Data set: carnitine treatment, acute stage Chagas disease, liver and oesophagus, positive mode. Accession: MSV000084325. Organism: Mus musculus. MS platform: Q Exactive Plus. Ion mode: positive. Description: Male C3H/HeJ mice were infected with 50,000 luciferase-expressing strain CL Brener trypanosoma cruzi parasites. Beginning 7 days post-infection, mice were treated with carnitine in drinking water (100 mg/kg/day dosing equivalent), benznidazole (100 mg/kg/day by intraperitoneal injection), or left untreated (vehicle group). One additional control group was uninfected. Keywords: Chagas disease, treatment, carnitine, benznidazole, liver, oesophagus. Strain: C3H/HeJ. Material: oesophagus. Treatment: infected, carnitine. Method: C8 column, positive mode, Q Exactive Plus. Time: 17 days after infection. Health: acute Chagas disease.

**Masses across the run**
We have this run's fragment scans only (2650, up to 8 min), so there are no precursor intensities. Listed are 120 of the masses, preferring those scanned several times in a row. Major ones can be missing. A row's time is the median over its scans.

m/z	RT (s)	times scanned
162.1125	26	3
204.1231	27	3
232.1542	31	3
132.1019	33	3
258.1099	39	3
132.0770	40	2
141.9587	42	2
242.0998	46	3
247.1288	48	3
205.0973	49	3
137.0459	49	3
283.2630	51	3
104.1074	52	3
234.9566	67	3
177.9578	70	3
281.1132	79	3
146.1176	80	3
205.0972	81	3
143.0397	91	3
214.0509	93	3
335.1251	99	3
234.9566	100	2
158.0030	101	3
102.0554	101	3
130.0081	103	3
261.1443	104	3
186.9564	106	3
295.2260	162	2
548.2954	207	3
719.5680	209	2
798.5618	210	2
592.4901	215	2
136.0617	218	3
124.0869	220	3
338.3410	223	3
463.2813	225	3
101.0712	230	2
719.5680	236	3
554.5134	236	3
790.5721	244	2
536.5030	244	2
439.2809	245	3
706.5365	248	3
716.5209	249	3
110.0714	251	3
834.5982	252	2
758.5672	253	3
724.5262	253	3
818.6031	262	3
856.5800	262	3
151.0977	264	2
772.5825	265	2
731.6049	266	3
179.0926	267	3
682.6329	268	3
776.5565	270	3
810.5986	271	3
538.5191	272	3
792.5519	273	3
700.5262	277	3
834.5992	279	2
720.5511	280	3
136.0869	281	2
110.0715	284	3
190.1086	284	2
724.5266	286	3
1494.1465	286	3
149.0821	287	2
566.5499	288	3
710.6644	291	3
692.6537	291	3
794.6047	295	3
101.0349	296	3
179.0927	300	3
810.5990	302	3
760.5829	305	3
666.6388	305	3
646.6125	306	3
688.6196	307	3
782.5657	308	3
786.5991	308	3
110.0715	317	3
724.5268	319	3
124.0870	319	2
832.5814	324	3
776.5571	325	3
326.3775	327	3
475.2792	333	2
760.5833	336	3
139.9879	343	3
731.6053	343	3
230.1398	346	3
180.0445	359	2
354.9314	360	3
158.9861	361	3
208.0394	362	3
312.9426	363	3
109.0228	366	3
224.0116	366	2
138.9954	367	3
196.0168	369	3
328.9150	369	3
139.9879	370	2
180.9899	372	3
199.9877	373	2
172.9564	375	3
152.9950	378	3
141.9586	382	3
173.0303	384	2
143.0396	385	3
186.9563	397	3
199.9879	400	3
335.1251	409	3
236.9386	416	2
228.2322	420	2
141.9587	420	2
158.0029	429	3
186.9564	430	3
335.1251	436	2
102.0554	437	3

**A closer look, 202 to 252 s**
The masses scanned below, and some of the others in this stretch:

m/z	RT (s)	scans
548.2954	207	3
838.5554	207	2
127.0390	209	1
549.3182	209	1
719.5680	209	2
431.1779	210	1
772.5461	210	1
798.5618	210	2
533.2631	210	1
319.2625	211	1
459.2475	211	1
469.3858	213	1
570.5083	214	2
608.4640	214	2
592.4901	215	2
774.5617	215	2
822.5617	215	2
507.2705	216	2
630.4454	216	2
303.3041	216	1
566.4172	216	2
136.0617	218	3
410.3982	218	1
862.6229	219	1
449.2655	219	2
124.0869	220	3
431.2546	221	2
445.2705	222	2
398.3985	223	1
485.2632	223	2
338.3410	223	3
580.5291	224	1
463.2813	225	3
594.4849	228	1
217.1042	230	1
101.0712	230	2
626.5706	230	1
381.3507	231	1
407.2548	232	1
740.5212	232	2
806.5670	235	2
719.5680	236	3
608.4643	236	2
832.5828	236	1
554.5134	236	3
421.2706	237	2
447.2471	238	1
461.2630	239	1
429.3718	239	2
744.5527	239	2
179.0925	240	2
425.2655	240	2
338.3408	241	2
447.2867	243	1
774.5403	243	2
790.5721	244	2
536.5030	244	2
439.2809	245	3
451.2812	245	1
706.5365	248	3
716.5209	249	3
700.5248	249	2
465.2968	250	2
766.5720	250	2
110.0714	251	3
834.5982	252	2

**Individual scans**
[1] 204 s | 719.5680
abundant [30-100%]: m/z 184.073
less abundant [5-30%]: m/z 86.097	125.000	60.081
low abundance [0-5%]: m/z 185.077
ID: Ion C39H80N2O7P+, likely [M+H]+ of C39H79N2O7P; structure open.
Assigned peaks: 60.081: C3H10N+ | 86.097: C5H12N+ | 125.000: C2H6O4P+ | 184.073: C5H15NO4P+

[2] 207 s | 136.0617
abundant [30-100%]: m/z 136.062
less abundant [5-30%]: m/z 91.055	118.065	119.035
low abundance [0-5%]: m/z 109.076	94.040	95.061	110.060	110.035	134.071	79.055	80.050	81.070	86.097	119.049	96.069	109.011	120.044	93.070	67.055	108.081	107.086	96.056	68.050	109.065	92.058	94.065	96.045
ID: Best ion formula, uncertain: C5H6N5+.

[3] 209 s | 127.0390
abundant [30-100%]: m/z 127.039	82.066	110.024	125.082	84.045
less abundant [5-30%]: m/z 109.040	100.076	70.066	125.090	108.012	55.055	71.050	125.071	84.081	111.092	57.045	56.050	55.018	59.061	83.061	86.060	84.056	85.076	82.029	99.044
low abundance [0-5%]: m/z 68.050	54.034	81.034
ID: Low-mass fragments fit 99.044 C5H7O2+, 82.029 C4H4NO+, 81.034 C5H5O+, 71.050 C4H7O+, 57.045 C2H5N2+, 55.055 C4H7+, 55.018 C3H3O+, 54.034 C3H4N+.

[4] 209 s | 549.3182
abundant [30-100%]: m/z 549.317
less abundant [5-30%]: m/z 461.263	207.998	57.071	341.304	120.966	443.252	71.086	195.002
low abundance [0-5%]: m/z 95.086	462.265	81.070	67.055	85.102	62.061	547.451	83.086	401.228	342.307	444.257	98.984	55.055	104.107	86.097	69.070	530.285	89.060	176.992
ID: Low-mass fragments fit 104.107 C5H14NO+, 95.086 C7H11+, 89.060 C4H9O2+, 86.097 C5H12N+, 85.102 C6H13+, 83.086 C6H11+, 81.070 C6H9+, 71.086 C5H11+, 69.070 C5H9+, 67.055 C5H7+, 62.061 C2H8NO+, 57.071 C4H9+, 55.055 C4H7+.

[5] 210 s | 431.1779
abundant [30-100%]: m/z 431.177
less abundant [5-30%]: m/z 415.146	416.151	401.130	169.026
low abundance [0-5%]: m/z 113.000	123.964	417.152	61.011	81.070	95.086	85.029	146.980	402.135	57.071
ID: Low-mass fragments fit 95.086 C7H11+, 85.029 C4H5O2+, 81.070 C6H9+.

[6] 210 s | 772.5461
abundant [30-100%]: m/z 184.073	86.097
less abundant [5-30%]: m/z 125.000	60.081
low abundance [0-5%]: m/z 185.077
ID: Probably PC 34:3;O, C42H78NO9P, as [M+H]+.
Assigned peaks: 60.081: C3H10N+ | 86.097: C5H12N+ | 125.000: C2H6O4P+ | 184.073: C5H15NO4P+

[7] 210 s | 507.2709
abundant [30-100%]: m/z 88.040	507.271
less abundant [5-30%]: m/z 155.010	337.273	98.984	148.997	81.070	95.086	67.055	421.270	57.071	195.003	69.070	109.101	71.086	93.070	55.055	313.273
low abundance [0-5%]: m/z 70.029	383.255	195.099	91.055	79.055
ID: Best ion formula, uncertain: C29H40NaO6+. Another ion of the same compound would help confirm this.

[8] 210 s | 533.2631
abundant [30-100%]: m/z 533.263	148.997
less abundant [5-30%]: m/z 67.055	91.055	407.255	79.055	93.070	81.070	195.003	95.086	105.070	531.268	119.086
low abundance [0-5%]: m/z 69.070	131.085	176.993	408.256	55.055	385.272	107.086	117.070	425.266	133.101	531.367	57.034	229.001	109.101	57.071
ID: Ion C27H43NaO7P+, likely [M+Na]+ of C27H43O7P; structure open. Likely class: Glycerophospholipids.
Assigned peaks: 55.055: C4H7+ | 57.034: C3H5O+ | 57.071: C4H9+ | 67.055: C5H7+ | 69.070: C5H9+ | 79.055: C6H7+ | 81.070: C6H9+ | 91.055: C7H7+ | 93.070: C7H9+ | 95.086: C7H11+ | 105.070: C8H9+ | 107.086: C8H11+ | 109.101: C8H13+ | 117.070: C9H9+ | 119.086: C9H11+ | 131.085: C10H11+ | 133.101: C10H13+ | 148.997: C2H7NaO4P+ | 176.993: C3H7NaO5P+ | 195.003: C3H9NaO6P+ | 385.272: C23H38NaO3+ | 425.266: C25H38NaO4+ | 533.263: C27H43NaO7P+ (precursor)
Chance of each structure for C27H43O7P [M+Na]+: CCC=CCC=CCC=CCC=CCC=CCC=CCCC(=O)OCC(O)COP(=O)(O)OCC (in silico): 0.19 | CCC=CCC=CCC=CCC=CCC=CCC=CCCC(=O)OCC(O)COP(=O)(OC)OC: 0.03 | none of these: 0.78

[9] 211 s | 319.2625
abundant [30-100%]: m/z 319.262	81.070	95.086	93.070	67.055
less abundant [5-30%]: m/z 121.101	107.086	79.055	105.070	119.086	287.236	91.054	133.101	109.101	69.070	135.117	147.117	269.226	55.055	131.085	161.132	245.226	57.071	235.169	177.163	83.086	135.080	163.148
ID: A weak lead: FA 20:3;O methyl ester, C21H36O3, [M+H-H2O]+.
Assigned peaks: 55.055: C4H7+ | 57.071: C4H9+ | 67.055: C5H7+ | 69.070: C5H9+ | 79.055: C6H7+ | 81.070: C6H9+ | 83.086: C6H11+ | 91.054: C7H7+ | 93.070: C7H9+ | 95.086: C7H11+ | 105.070: C8H9+ | 107.086: C8H11+ | 109.101: C8H13+ | 119.086: C9H11+ | 121.101: C9H13+ | 131.085: C10H11+ | 133.101: C10H13+ | 135.080: C9H11O+ | 135.117: C10H15+ | 147.117: C11H15+ | 161.132: C12H17+ | 163.148: C12H19+ | 177.163: C13H21+ | 235.169: C15H23O2+ (C6H12 lost) | 245.226: C18H29+ (C3H6O2 lost) | 269.226: C20H29+ | 287.236: C20H31O+ (CH4O lost) | 319.262: C21H35O2+ (precursor)

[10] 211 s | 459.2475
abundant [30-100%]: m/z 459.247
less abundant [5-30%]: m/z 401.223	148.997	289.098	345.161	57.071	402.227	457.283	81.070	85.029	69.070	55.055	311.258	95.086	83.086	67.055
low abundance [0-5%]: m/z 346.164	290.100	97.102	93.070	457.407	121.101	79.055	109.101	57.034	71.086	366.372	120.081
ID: Best ion formula, uncertain: C21H41NaO7P+. Another ion of the same compound would help confirm this.
Assigned peaks: 55.055: C4H7+ | 57.034: C3H5O+ | 57.071: C4H9+ | 67.055: C5H7+ | 69.070: C5H9+ | 71.086: C5H11+ | 79.055: C6H7+ | 81.070: C6H9+ | 83.086: C6H11+ | 85.029: C4H5O2+ | 93.070: C7H9+ | 95.086: C7H11+ | 97.102: C7H13+ | 109.101: C8H13+ | 121.101: C9H13+ | 148.997: C2H7NaO4P+ | 459.247: C21H41NaO7P+ (precursor)

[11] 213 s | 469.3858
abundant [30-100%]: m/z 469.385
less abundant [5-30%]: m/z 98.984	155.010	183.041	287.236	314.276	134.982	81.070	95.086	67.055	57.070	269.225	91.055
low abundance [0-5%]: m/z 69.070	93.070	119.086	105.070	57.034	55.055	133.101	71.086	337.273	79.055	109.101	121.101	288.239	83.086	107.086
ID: Low-mass fragments fit 133.101 C10H13+, 121.101 C9H13+, 119.086 C9H11+, 109.101 C8H13+, 107.086 C8H11+, 105.070 C8H9+, 95.086 C7H11+, 93.070 C7H9+, 91.055 C7H7+, 83.086 C6H11+, 81.070 C6H9+, 79.055 C6H7+, 71.086 C5H11+, 69.070 C5H9+, 67.055 C5H7+, 57.070 C4H9+, 57.034 C3H5O+, 55.055 C4H7+.

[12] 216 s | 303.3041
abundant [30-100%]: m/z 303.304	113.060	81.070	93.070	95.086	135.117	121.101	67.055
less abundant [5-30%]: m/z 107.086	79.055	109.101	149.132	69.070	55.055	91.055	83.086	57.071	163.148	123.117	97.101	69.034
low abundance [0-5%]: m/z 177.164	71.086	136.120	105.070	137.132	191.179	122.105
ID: Composition C22H39+; not identified further.
Assigned peaks: 55.055: C4H7+ | 57.071: C4H9+ | 67.055: C5H7+ | 69.070: C5H9+ | 71.086: C5H11+ | 79.055: C6H7+ | 81.070: C6H9+ | 83.086: C6H11+ | 91.055: C7H7+ | 93.070: C7H9+ | 95.086: C7H11+ | 97.101: C7H13+ | 105.070: C8H9+ | 107.086: C8H11+ | 109.101: C8H13+ | 121.101: C9H13+ | 123.117: C9H15+ | 135.117: C10H15+ | 137.132: C10H17+ | 149.132: C11H17+ | 163.148: C12H19+ | 177.164: C13H21+ | 191.179: C14H23+ | 303.304: C22H39+ (precursor)
Chance of each structure for C22H40O [M+H-H2O]+: 2-ethyl-3-[(2Z,5Z)-octadeca-2,5-dienyl]oxirane, CCCCCCCCCCCCC=CCC=CCC1OC1CC: 0.05 | CCC=CCC=CCC=CC(O)CCCCCCCCCCC (in silico): 0.03 | 2-dodecyl-3-[(2Z,5Z)-octa-2,5-dienyl]oxirane, CCC=CCC=CCC1OC1CCCCCCCCCCCC: 0.03 | none of these: 0.89

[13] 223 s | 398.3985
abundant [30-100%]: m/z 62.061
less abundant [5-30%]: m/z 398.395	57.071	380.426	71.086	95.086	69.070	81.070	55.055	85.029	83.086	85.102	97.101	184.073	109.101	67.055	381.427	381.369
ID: Fragments are those of a N-acylethanolamine. Mass fits NAE 23:0, C25H51NO2, as [M+H]+.
Assigned peaks: 55.055: C4H7+ | 57.071: C4H9+ | 62.061: C2H8NO+ | 67.055: C5H7+ | 69.070: C5H9+ | 71.086: C5H11+ | 81.070: C6H9+ | 83.086: C6H11+ | 85.029: C4H5O2+ | 85.102: C6H13+ | 95.086: C7H11+ | 97.101: C7H13+ | 109.101: C8H13+ | 398.395: C25H52NO2+ (precursor)

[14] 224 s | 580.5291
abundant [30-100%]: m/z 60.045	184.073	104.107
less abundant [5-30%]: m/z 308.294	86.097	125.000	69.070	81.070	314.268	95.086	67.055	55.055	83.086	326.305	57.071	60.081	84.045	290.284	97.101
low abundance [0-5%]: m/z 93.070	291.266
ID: Low-mass fragments fit 104.107 C5H14NO+, 97.101 C7H13+, 95.086 C7H11+, 86.097 C5H12N+, 84.045 C4H6NO+, 83.086 C6H11+, 81.070 C6H9+, 69.070 C5H9+, 67.055 C5H7+, 60.081 C3H10N+, 60.045 C2H6NO+, 57.071 C4H9+, 55.055 C4H7+.

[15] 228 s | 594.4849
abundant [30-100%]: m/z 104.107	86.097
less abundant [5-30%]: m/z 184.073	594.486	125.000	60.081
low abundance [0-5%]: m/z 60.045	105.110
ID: Probably LPC O-24:0, C32H68NO6P, as [M+H]+.
Assigned peaks: 60.045: C2H6NO+ | 60.081: C3H10N+ | 86.097: C5H12N+ | 104.107: C5H14NO+ | 125.000: C2H6O4P+ | 184.073: C5H15NO4P+ | 594.486: C32H69NO6P+ (precursor)

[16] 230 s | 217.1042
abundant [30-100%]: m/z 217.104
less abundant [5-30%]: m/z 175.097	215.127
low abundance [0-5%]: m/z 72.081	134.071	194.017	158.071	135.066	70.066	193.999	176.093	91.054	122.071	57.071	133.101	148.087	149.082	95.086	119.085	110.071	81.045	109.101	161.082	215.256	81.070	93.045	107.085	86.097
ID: Low-mass fragments fit 148.087 C8H10N3+, 134.071 C7H8N3+, 133.101 C10H13+, 122.071 C6H8N3+, 119.085 C9H11+, 110.071 C5H8N3+, 107.085 C8H11+, 91.054 C7H7+, 81.070 C6H9+, 57.071 C4H9+.

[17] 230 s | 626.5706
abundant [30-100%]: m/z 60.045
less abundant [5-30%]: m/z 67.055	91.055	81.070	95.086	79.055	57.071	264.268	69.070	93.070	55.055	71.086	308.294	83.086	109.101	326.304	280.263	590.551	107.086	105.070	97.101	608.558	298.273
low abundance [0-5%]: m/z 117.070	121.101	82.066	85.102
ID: Best ion formula, uncertain: C38H76NO5+. Likely class: Glycerolipids.
Assigned peaks: 55.055: C4H7+ | 57.071: C4H9+ | 67.055: C5H7+ | 69.070: C5H9+ | 71.086: C5H11+ | 79.055: C6H7+ | 81.070: C6H9+ | 83.086: C6H11+ | 85.102: C6H13+ | 91.055: C7H7+ | 93.070: C7H9+ | 95.086: C7H11+ | 97.101: C7H13+ | 105.070: C8H9+ | 107.086: C8H11+ | 109.101: C8H13+ | 117.070: C9H9+ | 121.101: C9H13+ | 264.268: C18H34N+ | 280.263: C18H34NO+ | 298.273: C18H36NO2+ | 326.304: C20H40NO2+ | 590.551: C38H72NO3+ (2 H2O lost)

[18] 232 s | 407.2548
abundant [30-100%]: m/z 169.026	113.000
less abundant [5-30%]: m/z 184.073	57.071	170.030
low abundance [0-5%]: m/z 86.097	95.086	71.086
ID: Ion C20H40O6P+, likely [M+H]+ of C20H39O6P; structure open. Likely class: Glycerophospholipids.
Assigned peaks: 57.071: C4H9+ | 71.086: C5H11+ | 95.086: C7H11+ | 113.000: CH6O4P+ | 169.026: C4H10O5P+
Chance of each structure: CCCCCCCCCCCCCCCC(=O)OCC1COP(=O)(OC)O1 as [M+H]+ (in silico): 0.16 | CCCCCCCCCCCCCCCC(=O)OCC(O)COP(=O)(O)OC as [M+H-H2O]+: 0.09 | none of these: 0.75

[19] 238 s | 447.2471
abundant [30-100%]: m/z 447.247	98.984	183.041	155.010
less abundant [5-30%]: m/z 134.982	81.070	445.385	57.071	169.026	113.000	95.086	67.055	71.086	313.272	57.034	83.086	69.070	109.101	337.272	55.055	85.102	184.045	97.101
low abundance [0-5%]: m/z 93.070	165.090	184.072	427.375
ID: [M+Na]+ of C20H41O7P; a weak lead is CCCCCCCCCCCCCCCC(=O)OCC(O)COP(=O)(O)OC or something close to it. Likely class: Glycerophospholipids.
Assigned peaks: 55.055: C4H7+ | 57.034: C3H5O+ | 57.071: C4H9+ | 67.055: C5H7+ | 69.070: C5H9+ | 71.086: C5H11+ | 81.070: C6H9+ | 83.086: C6H11+ | 85.102: C6H13+ | 93.070: C7H9+ | 95.086: C7H11+ | 97.101: C7H13+ | 109.101: C8H13+ | 134.982: CH5NaO4P+ | 337.272: C19H38NaO3+ | 447.247: C20H41NaO7P+ (precursor)
Chance of each structure for C20H41O7P [M+Na]+: CCCCCCCCCCCCCCCC(=O)OCC(O)COP(=O)(O)OC: 0.36 | none of these: 0.64

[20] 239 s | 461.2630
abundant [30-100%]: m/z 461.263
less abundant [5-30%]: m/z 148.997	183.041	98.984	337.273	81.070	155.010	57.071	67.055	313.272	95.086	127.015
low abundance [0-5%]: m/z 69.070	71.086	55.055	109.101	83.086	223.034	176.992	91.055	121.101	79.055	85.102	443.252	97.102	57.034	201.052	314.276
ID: [M+Na]+ of C21H43O7P; a weak lead is CCCCCCCCCCCCCCCC(=O)OCC(O)COP(=O)(O)OCC or something close to it. Likely class: Glycerophospholipids.
Assigned peaks: 55.055: C4H7+ | 57.034: C3H5O+ | 57.071: C4H9+ | 67.055: C5H7+ | 69.070: C5H9+ | 71.086: C5H11+ | 79.055: C6H7+ | 81.070: C6H9+ | 83.086: C6H11+ | 85.102: C6H13+ | 91.055: C7H7+ | 95.086: C7H11+ | 97.102: C7H13+ | 109.101: C8H13+ | 121.101: C9H13+ | 148.997: C2H7NaO4P+ | 176.992: C3H7NaO5P+ | 223.034: C5H13NaO6P+ | 337.273: C19H38NaO3+ | 443.252: C21H41NaO6P+ (H2O lost) | 461.263: C21H43NaO7P+ (precursor)

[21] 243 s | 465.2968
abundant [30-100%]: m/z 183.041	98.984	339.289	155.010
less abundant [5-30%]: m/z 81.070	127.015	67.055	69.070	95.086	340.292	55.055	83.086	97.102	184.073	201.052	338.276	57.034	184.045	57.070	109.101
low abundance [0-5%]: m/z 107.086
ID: Ion C23H46O7P+, likely [M+H]+ of C23H45O7P; structure open. Likely class: Glycerophospholipids.
Assigned peaks: 55.055: C4H7+ | 57.034: C3H5O+ | 57.070: C4H9+ | 67.055: C5H7+ | 69.070: C5H9+ | 81.070: C6H9+ | 83.086: C6H11+ | 95.086: C7H11+ | 97.102: C7H13+ | 98.984: H4O4P+ | 107.086: C8H11+ | 109.101: C8H13+ | 127.015: C2H8O4P+ | 155.010: C3H8O5P+ | 183.041: C5H12O5P+ | 201.052: C5H14O6P+ | 339.289: C21H39O3+
Chance of each structure for C23H45O7P [M+H]+: CCCCCCCCC=CCCCCCCCC(=O)OCC(O)COP(=O)(O)OCC: 0.47 | CCCCCCCCC=CCCCCCCCC(=O)OCC(O)COP(=O)(OC)OC: 0.04 | none of these: 0.49

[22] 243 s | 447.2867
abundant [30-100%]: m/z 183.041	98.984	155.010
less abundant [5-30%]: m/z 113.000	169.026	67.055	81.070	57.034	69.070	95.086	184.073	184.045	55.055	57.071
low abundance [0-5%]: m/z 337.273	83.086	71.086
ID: Best ion formula, uncertain: C23H44O6P+. Another ion of the same compound would help confirm this.
Assigned peaks: 55.055: C4H7+ | 57.034: C3H5O+ | 57.071: C4H9+ | 67.055: C5H7+ | 69.070: C5H9+ | 71.086: C5H11+ | 81.070: C6H9+ | 83.086: C6H11+ | 95.086: C7H11+ | 98.984: H4O4P+ | 113.000: CH6O4P+ | 155.010: C3H8O5P+ | 169.026: C4H10O5P+ | 183.041: C5H12O5P+ | 337.273: C21H37O3+

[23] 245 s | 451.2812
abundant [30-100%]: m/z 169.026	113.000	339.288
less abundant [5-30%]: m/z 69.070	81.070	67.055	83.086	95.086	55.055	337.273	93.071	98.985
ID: [M+H]+ of C22H43O7P; a weak lead is CCCCCCCCC=CCCCCCCCC(=O)OCC(O)COP(=O)(O)OC or something close to it. Likely class: Glycerophospholipids.
Assigned peaks: 55.055: C4H7+ | 67.055: C5H7+ | 69.070: C5H9+ | 81.070: C6H9+ | 83.086: C6H11+ | 93.071: C7H9+ | 95.086: C7H11+ | 98.985: H4O4P+ | 113.000: CH6O4P+ | 169.026: C4H10O5P+ | 337.273: C21H37O3+ | 339.288: C21H39O3+
Chance of each structure for C22H43O7P [M+H]+: CCCCCCCCC=CCCCCCCCC(=O)OCC(O)COP(=O)(O)OC: 0.49 | CCCCCCCCC=CCCCCCCCC(=O)OC(CO)COP(=O)(O)OC: 0.07 | none of these: 0.44

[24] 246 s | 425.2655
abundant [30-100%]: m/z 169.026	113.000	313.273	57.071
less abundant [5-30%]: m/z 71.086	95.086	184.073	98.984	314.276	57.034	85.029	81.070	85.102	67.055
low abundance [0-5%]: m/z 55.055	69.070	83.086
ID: Appears at about the same time as scan 19, and together they fit one molecule, C20H41O7P, as [M+Na]+ there and [M+H]+ here. [M+H]+ of C20H41O7P; a weak lead is CCCCCCCCCCCCCCCC(=O)OCC(O)COP(=O)(O)OC or something close to it. Likely class: Glycerophospholipids.
Assigned peaks: 55.055: C4H7+ | 57.034: C3H5O+ | 57.071: C4H9+ | 67.055: C5H7+ | 69.070: C5H9+ | 71.086: C5H11+ | 81.070: C6H9+ | 83.086: C6H11+ | 85.029: C4H5O2+ | 85.102: C6H13+ | 95.086: C7H11+ | 98.984: H4O4P+ | 113.000: CH6O4P+ | 169.026: C4H10O5P+ | 313.273: C19H37O3+

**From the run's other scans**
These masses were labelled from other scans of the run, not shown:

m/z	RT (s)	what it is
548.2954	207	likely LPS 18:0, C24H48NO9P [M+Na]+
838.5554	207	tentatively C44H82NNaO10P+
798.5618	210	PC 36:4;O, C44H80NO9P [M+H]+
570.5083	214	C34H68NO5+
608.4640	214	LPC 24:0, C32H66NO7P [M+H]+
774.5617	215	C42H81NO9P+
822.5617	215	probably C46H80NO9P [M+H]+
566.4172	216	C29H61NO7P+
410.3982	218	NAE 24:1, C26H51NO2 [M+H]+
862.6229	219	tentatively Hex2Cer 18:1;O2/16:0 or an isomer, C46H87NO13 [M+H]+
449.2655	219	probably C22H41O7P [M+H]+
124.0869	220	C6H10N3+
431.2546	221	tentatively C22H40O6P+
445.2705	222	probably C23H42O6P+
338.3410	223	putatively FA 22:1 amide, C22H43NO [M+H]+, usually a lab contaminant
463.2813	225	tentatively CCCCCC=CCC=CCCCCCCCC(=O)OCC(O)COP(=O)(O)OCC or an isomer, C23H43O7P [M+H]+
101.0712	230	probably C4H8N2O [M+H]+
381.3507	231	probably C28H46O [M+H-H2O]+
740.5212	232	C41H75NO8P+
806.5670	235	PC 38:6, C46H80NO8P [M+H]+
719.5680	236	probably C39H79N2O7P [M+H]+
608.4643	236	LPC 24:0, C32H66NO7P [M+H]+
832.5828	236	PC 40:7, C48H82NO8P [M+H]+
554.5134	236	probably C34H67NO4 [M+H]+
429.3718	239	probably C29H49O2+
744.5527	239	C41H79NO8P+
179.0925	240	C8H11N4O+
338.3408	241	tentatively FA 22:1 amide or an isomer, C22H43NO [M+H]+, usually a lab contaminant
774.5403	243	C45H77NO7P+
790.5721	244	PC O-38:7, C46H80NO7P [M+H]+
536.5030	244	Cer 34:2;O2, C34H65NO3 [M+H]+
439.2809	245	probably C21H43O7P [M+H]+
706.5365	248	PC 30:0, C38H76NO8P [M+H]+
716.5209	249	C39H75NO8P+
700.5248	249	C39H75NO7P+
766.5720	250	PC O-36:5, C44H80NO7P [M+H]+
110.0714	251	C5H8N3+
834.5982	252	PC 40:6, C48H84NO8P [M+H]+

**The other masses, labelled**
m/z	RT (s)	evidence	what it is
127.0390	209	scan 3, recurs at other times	unlabelled (perhaps background, or a peak's tail)
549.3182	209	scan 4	unlabelled
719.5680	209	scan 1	probably C39H79N2O7P [M+H]+
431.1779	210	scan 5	unlabelled
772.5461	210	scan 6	likely PC 34:3;O, C42H78NO9P [M+H]+
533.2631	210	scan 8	probably C27H43O7P [M+Na]+
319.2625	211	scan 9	tentatively FA 20:3;O methyl ester, C21H36O3 [M+H-H2O]+
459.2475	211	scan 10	tentatively C21H41NaO7P+
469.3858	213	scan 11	unlabelled
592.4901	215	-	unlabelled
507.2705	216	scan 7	tentatively C29H40NaO6+
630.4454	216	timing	probably [M+Na]+ of the molecule that gives 608.4640 (LPC 24:0)
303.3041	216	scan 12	C22H39+
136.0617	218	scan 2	tentatively C5H6N5+
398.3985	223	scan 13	NAE 23:0, C25H51NO2 [M+H]+
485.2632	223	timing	probably [M+Na]+ of the molecule that gives 463.2813 (tentatively CCCCCC=CCC=CCCCCCCCC(=O)OCC(O)COP(=O)(O)OCC or an isomer)
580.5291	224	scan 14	unlabelled
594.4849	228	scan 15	likely LPC O-24:0, C32H68NO6P [M+H]+
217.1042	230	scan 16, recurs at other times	unlabelled (perhaps background, or a peak's tail)
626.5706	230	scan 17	tentatively C38H76NO5+
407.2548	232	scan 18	probably C20H39O6P [M+H]+
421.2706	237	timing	probably [M+H-H2O]+ of the molecule that gives 461.2630 (tentatively CCCCCCCCCCCCCCCC(=O)OCC(O)COP(=O)(O)OCC or an isomer)
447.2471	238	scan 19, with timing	probably [M+Na]+ of the molecule that gives 425.2655 (tentatively CCCCCCCCCCCCCCCC(=O)OCC(O)COP(=O)(O)OC or an isomer)
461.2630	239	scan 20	tentatively CCCCCCCCCCCCCCCC(=O)OCC(O)COP(=O)(O)OCC or an isomer, C21H43O7P [M+Na]+
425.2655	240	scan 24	tentatively CCCCCCCCCCCCCCCC(=O)OCC(O)COP(=O)(O)OC or an isomer, C20H41O7P [M+H]+
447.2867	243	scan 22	tentatively C23H44O6P+
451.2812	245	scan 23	tentatively CCCCCCCCC=CCCCCCCCC(=O)OCC(O)COP(=O)(O)OC or an isomer, C22H43O7P [M+H]+
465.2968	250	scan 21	probably C23H45O7P [M+H]+

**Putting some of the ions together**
- At 214 s, 2 masses probably come from one molecule, LPC 24:0 (C32H66NO7P): 608.4640 [M+H]+ and 630.4454 [M+Na]+.
- At 225 s, 2 masses probably come from one molecule, tentatively CCCCCC=CCC=CCCCCCCCC(=O)OCC(O)COP(=O)(O)OCC or an isomer (C23H43O7P): 463.2813 [M+H]+ and 485.2632 [M+Na]+.
- At 239 s, 2 masses probably come from one molecule, tentatively CCCCCCCCCCCCCCCC(=O)OCC(O)COP(=O)(O)OCC or an isomer (C21H43O7P): 461.2630 [M+Na]+ and 421.2706 [M+H-H2O]+.
- At 240 s, 2 masses probably come from one molecule, tentatively CCCCCCCCCCCCCCCC(=O)OCC(O)COP(=O)(O)OC or an isomer (C20H41O7P): 425.2655 [M+H]+ and 447.2471 [M+Na]+.